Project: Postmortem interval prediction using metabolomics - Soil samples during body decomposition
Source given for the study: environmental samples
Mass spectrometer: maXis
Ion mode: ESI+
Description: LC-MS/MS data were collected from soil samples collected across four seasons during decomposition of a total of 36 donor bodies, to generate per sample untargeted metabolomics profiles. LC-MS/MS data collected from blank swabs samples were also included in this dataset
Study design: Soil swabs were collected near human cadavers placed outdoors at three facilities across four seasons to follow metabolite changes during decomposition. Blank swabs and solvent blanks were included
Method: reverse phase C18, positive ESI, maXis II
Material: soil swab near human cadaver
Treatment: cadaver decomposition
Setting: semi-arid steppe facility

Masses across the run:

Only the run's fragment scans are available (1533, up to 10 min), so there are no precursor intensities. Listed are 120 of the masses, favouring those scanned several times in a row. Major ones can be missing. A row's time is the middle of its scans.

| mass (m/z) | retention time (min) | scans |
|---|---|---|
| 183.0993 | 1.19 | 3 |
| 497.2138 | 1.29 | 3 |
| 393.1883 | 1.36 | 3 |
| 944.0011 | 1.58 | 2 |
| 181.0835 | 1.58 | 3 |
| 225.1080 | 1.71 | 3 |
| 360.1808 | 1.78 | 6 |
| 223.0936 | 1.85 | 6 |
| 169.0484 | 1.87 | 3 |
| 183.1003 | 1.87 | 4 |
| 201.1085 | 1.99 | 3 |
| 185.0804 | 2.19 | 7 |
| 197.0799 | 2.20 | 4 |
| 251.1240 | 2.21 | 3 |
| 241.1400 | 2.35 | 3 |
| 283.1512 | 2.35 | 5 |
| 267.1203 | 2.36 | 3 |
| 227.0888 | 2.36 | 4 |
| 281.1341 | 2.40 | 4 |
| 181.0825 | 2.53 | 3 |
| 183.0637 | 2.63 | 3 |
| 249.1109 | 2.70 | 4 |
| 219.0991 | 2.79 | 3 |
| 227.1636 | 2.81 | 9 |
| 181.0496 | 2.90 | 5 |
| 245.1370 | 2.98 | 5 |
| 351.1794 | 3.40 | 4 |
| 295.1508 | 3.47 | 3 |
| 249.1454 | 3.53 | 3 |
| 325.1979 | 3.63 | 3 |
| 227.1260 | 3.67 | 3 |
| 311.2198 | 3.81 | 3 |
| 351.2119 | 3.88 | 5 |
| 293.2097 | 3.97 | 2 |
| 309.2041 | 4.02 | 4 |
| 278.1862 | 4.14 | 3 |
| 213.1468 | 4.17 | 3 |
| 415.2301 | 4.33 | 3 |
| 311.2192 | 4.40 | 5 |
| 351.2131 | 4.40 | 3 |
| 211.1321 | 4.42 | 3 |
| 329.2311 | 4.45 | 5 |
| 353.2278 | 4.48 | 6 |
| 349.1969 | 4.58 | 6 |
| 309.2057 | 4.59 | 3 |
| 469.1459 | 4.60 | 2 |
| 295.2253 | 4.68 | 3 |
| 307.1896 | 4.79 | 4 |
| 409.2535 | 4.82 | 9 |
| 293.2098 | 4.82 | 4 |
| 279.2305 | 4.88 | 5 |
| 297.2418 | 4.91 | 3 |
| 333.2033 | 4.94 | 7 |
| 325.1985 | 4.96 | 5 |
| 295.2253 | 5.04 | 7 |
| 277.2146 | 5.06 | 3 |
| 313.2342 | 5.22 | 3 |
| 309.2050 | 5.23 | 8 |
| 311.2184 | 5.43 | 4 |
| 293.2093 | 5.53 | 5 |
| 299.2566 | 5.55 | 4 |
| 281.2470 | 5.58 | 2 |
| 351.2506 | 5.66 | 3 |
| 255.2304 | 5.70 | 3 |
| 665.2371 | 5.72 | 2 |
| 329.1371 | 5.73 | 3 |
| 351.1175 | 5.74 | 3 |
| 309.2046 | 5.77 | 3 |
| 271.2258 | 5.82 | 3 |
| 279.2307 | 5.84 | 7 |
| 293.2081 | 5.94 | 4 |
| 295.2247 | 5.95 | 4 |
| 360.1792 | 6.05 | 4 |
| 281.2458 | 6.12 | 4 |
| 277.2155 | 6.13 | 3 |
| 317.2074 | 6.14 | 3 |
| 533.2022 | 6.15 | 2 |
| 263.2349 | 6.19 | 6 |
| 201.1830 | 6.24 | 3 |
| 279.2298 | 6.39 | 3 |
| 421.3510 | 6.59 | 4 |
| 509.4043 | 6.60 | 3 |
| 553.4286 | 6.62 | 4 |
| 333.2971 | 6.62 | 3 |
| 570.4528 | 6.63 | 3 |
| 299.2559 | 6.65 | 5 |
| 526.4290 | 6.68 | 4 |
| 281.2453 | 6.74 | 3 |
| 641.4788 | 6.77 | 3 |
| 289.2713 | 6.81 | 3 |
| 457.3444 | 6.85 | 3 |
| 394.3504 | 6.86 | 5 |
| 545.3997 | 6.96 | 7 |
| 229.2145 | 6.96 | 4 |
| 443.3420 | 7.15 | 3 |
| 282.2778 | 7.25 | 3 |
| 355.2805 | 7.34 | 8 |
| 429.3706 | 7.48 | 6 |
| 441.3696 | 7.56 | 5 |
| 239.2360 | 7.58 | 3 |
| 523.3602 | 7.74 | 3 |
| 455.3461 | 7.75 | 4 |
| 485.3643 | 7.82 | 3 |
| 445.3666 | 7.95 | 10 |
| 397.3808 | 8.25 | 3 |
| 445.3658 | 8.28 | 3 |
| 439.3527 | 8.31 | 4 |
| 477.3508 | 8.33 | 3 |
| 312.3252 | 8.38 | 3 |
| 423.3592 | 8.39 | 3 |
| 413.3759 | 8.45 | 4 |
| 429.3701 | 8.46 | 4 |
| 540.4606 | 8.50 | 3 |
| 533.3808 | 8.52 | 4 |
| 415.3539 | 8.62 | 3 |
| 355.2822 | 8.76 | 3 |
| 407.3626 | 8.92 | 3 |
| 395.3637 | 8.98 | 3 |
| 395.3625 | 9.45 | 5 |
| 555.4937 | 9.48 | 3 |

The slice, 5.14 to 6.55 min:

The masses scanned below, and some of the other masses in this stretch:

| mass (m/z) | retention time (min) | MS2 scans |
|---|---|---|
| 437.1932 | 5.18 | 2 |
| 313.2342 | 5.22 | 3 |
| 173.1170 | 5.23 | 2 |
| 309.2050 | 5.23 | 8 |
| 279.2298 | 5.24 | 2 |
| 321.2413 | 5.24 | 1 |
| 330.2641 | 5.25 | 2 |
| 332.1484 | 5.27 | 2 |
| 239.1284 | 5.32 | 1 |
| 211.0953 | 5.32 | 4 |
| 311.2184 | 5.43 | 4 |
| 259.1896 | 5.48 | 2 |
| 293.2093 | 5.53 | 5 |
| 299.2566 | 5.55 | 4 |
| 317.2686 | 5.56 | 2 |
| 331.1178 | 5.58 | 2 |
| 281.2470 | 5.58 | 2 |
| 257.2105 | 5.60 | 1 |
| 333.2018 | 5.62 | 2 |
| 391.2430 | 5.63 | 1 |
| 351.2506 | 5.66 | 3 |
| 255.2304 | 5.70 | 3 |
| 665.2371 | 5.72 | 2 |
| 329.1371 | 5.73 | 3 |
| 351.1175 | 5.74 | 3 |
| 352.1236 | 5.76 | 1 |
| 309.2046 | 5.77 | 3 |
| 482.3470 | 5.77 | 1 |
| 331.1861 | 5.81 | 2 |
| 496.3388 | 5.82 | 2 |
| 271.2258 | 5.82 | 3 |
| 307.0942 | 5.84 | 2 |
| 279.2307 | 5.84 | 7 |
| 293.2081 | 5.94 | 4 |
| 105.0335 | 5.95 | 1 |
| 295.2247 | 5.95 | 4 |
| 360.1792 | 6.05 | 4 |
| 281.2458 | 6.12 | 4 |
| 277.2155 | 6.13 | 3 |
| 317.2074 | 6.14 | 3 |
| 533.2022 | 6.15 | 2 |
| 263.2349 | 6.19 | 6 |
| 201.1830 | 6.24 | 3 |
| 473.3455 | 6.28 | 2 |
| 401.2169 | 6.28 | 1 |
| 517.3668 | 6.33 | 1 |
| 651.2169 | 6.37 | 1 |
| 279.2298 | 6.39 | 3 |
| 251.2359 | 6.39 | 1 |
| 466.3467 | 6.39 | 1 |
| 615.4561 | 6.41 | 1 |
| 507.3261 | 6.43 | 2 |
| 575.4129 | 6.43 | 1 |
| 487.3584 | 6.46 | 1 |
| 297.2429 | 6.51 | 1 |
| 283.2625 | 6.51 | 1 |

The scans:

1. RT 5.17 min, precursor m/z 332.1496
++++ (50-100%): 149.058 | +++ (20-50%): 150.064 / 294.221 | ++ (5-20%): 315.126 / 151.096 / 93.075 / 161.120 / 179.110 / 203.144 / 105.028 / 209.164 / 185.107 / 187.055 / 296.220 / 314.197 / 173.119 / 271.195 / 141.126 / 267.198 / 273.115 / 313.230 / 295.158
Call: Composition C18H22NO5+; not identified further. This scan alone may not settle the call. (p = 0.94).
Peak assignments:
  141.126 = C9H17O+ (C9H5NO4 lost)
  149.058 = C9H9O2+ (C9H13NO3 lost)
  151.096 = C6H15O4+ (C12H7NO lost)
  203.144 = C14H19O+ (C4H3NO4 lost)
  273.115 = C16H17O4+ (C2H5NO lost)
  315.126 = C18H19O5+ (NH3 lost)

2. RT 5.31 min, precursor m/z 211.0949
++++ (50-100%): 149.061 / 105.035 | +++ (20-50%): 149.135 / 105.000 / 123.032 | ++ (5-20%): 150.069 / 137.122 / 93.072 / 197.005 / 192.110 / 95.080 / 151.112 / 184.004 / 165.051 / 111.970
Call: [M+H]+ of C11H14O4, probably 2-(2-Hydroxyethoxy)ethyl benzoate, O=C(OCCOCCO)c1ccccc1. (p = 0.71). Class: Benzene and substituted derivatives. This scan alone may not settle the call.
Peak assignments:
  105.035 = C7H5O+ benzoyl
  149.061 = C9H9O2+ (C2H6O2 lost)
Possible structures for C11H14O4 [M+H]+ (probability):
  2-(2-Hydroxyethoxy)ethyl benzoate, O=C(OCCOCCO)c1ccccc1 (71%)
  other (29%)

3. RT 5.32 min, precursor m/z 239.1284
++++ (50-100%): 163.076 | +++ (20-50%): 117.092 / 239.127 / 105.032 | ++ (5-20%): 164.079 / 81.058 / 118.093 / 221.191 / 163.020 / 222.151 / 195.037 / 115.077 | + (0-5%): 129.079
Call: Ion C13H19O4+, likely [M+H]+ of C13H18O4; structure open. This scan alone may not settle the call. (p = 0.83).
Peak assignments:
  105.032 = C7H5O+ (C6H14O3 lost)
  117.092 = C6H13O2+ (C7H6O2 lost)
  163.076 = C10H11O2+ (C3H8O2 lost)
  239.127 = C13H19O4+ (precursor)
Possible structures for C13H18O4 [M+H]+ (probability):
  1-(2-hydroxypropoxy)propan-2-yl benzoate, CC(O)COCC(C)OC(=O)c1ccccc1 (29%)
  1-(1-hydroxypropan-2-yloxy)propan-2-yl benzoate, CC(CO)OCC(C)OC(=O)c1ccccc1 (6%)
  other (65%)

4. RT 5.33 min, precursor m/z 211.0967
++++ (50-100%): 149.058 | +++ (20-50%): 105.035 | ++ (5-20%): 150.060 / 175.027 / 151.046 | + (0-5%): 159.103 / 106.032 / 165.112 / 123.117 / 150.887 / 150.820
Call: [M+H]+ of C11H14O4, probably 2-(2-Hydroxyethoxy)ethyl benzoate, O=C(OCCOCCO)c1ccccc1. (p = 0.74). Class: Benzene and substituted derivatives.
Peak assignments:
  105.035 = C7H5O+ benzoyl
  149.058 = C9H9O2+ (C2H6O2 lost)
Possible structures for C11H14O4 [M+H]+ (probability):
  2-(2-Hydroxyethoxy)ethyl benzoate, O=C(OCCOCCO)c1ccccc1 (74%)
  other (26%)

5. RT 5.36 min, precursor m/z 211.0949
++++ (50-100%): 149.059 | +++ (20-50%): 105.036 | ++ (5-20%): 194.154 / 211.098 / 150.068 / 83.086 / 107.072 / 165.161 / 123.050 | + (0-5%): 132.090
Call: [M+H]+ of C11H14O4, probably 2-(2-Hydroxyethoxy)ethyl benzoate, O=C(OCCOCCO)c1ccccc1. (p = 0.74).
Peak assignments:
  83.086 = C6H11+ (C5H4O4 lost)
  107.072 = C4H11O3+ (C7H4O lost)
  149.059 = C9H9O2+ (C2H6O2 lost)
  211.098 = C11H15O4+ (precursor)
Possible structures for C11H14O4 [M+H]+ (probability):
  2-(2-Hydroxyethoxy)ethyl benzoate, O=C(OCCOCCO)c1ccccc1 (74%)
  other (26%)

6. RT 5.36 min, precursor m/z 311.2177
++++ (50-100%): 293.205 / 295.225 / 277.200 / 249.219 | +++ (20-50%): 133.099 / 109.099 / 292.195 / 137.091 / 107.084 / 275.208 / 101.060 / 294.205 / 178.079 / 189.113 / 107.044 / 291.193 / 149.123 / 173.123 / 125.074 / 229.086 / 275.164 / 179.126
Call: Tentative composition C18H31O4+. This scan alone may not settle the call. Some main peaks are unassigned, so the spectrum may be mixed.

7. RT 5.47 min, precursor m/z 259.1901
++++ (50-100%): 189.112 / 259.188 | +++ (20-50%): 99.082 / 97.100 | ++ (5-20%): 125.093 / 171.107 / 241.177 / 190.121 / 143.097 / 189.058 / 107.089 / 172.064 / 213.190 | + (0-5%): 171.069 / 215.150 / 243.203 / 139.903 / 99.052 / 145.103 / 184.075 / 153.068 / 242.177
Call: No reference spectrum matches. Formula candidates: C14H27O4+ 0.57. The first would be C14H26O4 as [M+H]+. Under C14H27O4+: fragment formulas: 189.112 C9H17O4+, 97.100 C7H13+.

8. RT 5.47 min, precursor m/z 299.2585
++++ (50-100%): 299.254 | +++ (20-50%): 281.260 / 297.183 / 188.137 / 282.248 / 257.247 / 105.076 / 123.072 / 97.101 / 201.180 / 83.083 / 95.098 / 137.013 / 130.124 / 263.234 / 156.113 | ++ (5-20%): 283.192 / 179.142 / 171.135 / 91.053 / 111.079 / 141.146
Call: Composition C18H35O3+; not identified further. This scan alone may not settle the call. Some main peaks are unassigned, so the spectrum may be mixed.

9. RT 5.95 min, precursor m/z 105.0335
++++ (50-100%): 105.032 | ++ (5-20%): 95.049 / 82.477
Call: Composition C7H5O+; not identified further. May be an in-source fragment.

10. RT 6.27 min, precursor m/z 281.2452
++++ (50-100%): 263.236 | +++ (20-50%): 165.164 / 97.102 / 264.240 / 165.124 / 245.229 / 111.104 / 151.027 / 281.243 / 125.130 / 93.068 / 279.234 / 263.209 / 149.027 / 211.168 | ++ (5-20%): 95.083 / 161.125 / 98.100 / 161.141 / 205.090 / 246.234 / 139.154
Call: Tentative composition C18H33O2+. Some main peaks are unassigned, so the spectrum may be mixed.

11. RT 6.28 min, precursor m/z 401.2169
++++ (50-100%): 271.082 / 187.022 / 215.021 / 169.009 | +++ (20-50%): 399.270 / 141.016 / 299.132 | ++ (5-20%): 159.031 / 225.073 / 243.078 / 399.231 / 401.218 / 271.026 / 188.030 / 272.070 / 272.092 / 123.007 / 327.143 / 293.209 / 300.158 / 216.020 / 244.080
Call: Tentative composition C20H33O8+. Some main peaks are unassigned, so the spectrum may be mixed.

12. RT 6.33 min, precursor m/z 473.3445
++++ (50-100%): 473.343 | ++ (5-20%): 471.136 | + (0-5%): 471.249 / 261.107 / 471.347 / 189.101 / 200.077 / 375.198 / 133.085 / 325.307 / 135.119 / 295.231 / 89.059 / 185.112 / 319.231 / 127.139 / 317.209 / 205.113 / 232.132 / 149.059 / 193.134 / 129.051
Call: Tentative composition C24H50NaO7+. Another ion of the same compound would help confirm this.

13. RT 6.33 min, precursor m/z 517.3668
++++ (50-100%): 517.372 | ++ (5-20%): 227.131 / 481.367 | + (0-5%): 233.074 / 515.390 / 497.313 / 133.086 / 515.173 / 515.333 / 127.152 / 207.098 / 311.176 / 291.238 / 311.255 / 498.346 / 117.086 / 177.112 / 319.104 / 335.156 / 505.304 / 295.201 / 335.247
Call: Tentative composition C26H54NaO8+. Another ion of the same compound would help confirm this.

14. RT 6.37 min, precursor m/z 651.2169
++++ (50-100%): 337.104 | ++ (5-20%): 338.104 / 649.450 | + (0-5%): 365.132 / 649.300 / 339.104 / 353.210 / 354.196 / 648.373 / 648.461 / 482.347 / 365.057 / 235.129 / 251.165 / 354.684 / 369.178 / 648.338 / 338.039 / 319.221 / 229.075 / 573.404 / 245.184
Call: Tentative composition C36H36NaO10+. (p = 0.82)

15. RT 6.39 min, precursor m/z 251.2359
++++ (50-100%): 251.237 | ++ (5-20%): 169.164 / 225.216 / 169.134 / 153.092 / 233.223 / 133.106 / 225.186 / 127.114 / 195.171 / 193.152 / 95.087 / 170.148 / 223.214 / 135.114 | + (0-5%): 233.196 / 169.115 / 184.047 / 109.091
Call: Composition C17H31O+; not identified further. This scan alone may not settle the call.

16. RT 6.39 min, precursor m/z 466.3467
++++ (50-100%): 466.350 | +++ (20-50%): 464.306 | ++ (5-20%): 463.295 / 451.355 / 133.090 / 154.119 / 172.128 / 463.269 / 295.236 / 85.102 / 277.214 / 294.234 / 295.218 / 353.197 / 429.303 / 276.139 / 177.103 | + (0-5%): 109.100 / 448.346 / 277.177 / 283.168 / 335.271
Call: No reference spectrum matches. No confident formula. Small ions: 85.102 C6H13+.

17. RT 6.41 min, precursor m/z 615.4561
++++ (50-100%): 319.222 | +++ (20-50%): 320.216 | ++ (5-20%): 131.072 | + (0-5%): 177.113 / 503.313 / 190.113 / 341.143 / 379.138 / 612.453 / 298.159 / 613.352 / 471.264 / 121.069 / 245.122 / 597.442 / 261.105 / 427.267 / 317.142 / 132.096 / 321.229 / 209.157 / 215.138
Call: Tentative composition C36H64NaO6+. This scan alone may not settle the call. (p = 0.84).
Peak assignments:
  319.222 = C18H32NaO3+

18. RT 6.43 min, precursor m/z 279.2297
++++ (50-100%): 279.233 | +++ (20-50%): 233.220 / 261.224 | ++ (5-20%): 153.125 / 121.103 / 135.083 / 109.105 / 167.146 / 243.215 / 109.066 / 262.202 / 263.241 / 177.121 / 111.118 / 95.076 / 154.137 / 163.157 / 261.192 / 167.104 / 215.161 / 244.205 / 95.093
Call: Composition C18H31O2+; not identified further. This scan alone may not settle the call.

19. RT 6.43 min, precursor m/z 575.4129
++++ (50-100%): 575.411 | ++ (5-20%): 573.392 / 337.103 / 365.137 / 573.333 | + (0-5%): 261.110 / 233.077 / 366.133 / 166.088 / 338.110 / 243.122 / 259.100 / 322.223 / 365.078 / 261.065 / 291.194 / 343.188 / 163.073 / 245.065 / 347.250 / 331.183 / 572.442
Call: Tentative composition C29H60NaO9+. Another ion of the same compound would help confirm this.

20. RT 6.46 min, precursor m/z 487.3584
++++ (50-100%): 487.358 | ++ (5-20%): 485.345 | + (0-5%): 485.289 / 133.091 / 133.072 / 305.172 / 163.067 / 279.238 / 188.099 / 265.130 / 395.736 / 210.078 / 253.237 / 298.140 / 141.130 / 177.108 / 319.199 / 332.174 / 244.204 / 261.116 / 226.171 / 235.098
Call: Tentative composition C25H52NaO7+. Another ion of the same compound would help confirm this.

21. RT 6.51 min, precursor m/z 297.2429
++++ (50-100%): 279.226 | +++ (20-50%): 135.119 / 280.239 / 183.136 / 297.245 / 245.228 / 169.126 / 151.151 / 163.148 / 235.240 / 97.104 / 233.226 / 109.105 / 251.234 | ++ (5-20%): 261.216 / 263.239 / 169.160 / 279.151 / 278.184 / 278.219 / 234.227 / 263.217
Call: Tentative composition C18H33O3+. Some main peaks are unassigned, so the spectrum may be mixed.

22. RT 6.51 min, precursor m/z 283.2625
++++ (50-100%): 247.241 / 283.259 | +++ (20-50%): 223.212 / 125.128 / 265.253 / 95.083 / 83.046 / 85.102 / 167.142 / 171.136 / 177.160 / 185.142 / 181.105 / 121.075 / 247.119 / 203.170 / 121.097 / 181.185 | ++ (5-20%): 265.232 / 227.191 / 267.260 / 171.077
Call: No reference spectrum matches. No confident formula. Neutral losses: H2O to 265.253, 2 H2O to 247.241. Small ions: 85.102 C6H13+.

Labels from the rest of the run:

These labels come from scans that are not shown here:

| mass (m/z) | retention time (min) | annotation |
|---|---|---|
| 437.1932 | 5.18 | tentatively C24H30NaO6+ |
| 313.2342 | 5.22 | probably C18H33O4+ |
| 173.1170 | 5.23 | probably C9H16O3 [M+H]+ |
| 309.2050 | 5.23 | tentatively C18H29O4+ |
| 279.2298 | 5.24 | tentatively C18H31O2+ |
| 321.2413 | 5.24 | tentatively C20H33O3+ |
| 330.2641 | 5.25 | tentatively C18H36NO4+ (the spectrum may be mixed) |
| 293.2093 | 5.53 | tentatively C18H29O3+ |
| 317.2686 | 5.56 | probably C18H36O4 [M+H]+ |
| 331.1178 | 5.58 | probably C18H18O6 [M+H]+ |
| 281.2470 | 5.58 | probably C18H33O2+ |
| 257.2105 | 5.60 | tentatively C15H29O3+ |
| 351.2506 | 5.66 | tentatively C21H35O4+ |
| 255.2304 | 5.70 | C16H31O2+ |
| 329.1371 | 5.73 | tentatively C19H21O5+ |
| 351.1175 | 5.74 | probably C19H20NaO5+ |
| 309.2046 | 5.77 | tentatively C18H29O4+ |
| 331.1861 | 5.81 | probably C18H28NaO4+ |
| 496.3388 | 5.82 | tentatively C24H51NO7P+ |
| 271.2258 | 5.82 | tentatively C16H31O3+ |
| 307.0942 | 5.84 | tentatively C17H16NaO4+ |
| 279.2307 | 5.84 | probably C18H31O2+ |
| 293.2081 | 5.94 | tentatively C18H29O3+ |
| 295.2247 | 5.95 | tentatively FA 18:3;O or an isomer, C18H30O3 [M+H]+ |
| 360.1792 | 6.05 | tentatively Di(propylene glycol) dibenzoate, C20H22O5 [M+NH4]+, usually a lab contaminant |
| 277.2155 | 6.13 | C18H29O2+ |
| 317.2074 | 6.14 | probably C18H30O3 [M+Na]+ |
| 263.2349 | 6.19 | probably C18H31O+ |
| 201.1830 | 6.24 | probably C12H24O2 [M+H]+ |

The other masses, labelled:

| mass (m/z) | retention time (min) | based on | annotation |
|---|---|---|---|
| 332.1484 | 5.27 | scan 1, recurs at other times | probably C18H22NO5+ (perhaps background, or a peak's tail) |
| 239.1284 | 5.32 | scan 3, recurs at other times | probably C13H18O4 [M+H]+ (perhaps background, or a peak's tail) |
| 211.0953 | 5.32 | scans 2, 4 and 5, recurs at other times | likely 2-(2-Hydroxyethoxy)ethyl benzoate, C11H14O4 [M+H]+, usually a lab contaminant (perhaps background, or a peak's tail) |
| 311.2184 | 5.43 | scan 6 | tentatively C18H31O4+ (the spectrum may be mixed) |
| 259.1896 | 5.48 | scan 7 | unlabelled |
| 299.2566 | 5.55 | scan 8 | probably C18H35O3+ (the spectrum may be mixed) |
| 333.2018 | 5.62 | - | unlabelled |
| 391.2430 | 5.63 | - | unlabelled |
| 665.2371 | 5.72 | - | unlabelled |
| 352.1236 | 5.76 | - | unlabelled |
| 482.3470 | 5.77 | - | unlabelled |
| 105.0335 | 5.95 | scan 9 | probably C7H5O+ |
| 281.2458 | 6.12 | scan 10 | tentatively C18H33O2+ (the spectrum may be mixed) |
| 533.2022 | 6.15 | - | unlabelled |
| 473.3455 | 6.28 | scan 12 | tentatively C24H50NaO7+ |
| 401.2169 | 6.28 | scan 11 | tentatively C20H33O8+ (the spectrum may be mixed) |
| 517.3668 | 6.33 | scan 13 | tentatively C26H54NaO8+ |
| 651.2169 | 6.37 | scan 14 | tentatively C36H36NaO10+ |
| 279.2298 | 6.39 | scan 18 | probably C18H31O2+ |
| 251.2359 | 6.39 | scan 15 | probably C17H31O+ |
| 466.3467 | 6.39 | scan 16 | unlabelled |
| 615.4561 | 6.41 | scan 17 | tentatively C36H64NaO6+ |
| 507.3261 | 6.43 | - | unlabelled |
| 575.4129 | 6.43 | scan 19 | tentatively C29H60NaO9+ |
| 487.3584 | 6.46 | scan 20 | tentatively C25H52NaO7+ |
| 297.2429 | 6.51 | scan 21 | tentatively C18H33O3+ (the spectrum may be mixed) |
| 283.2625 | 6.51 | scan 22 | unlabelled |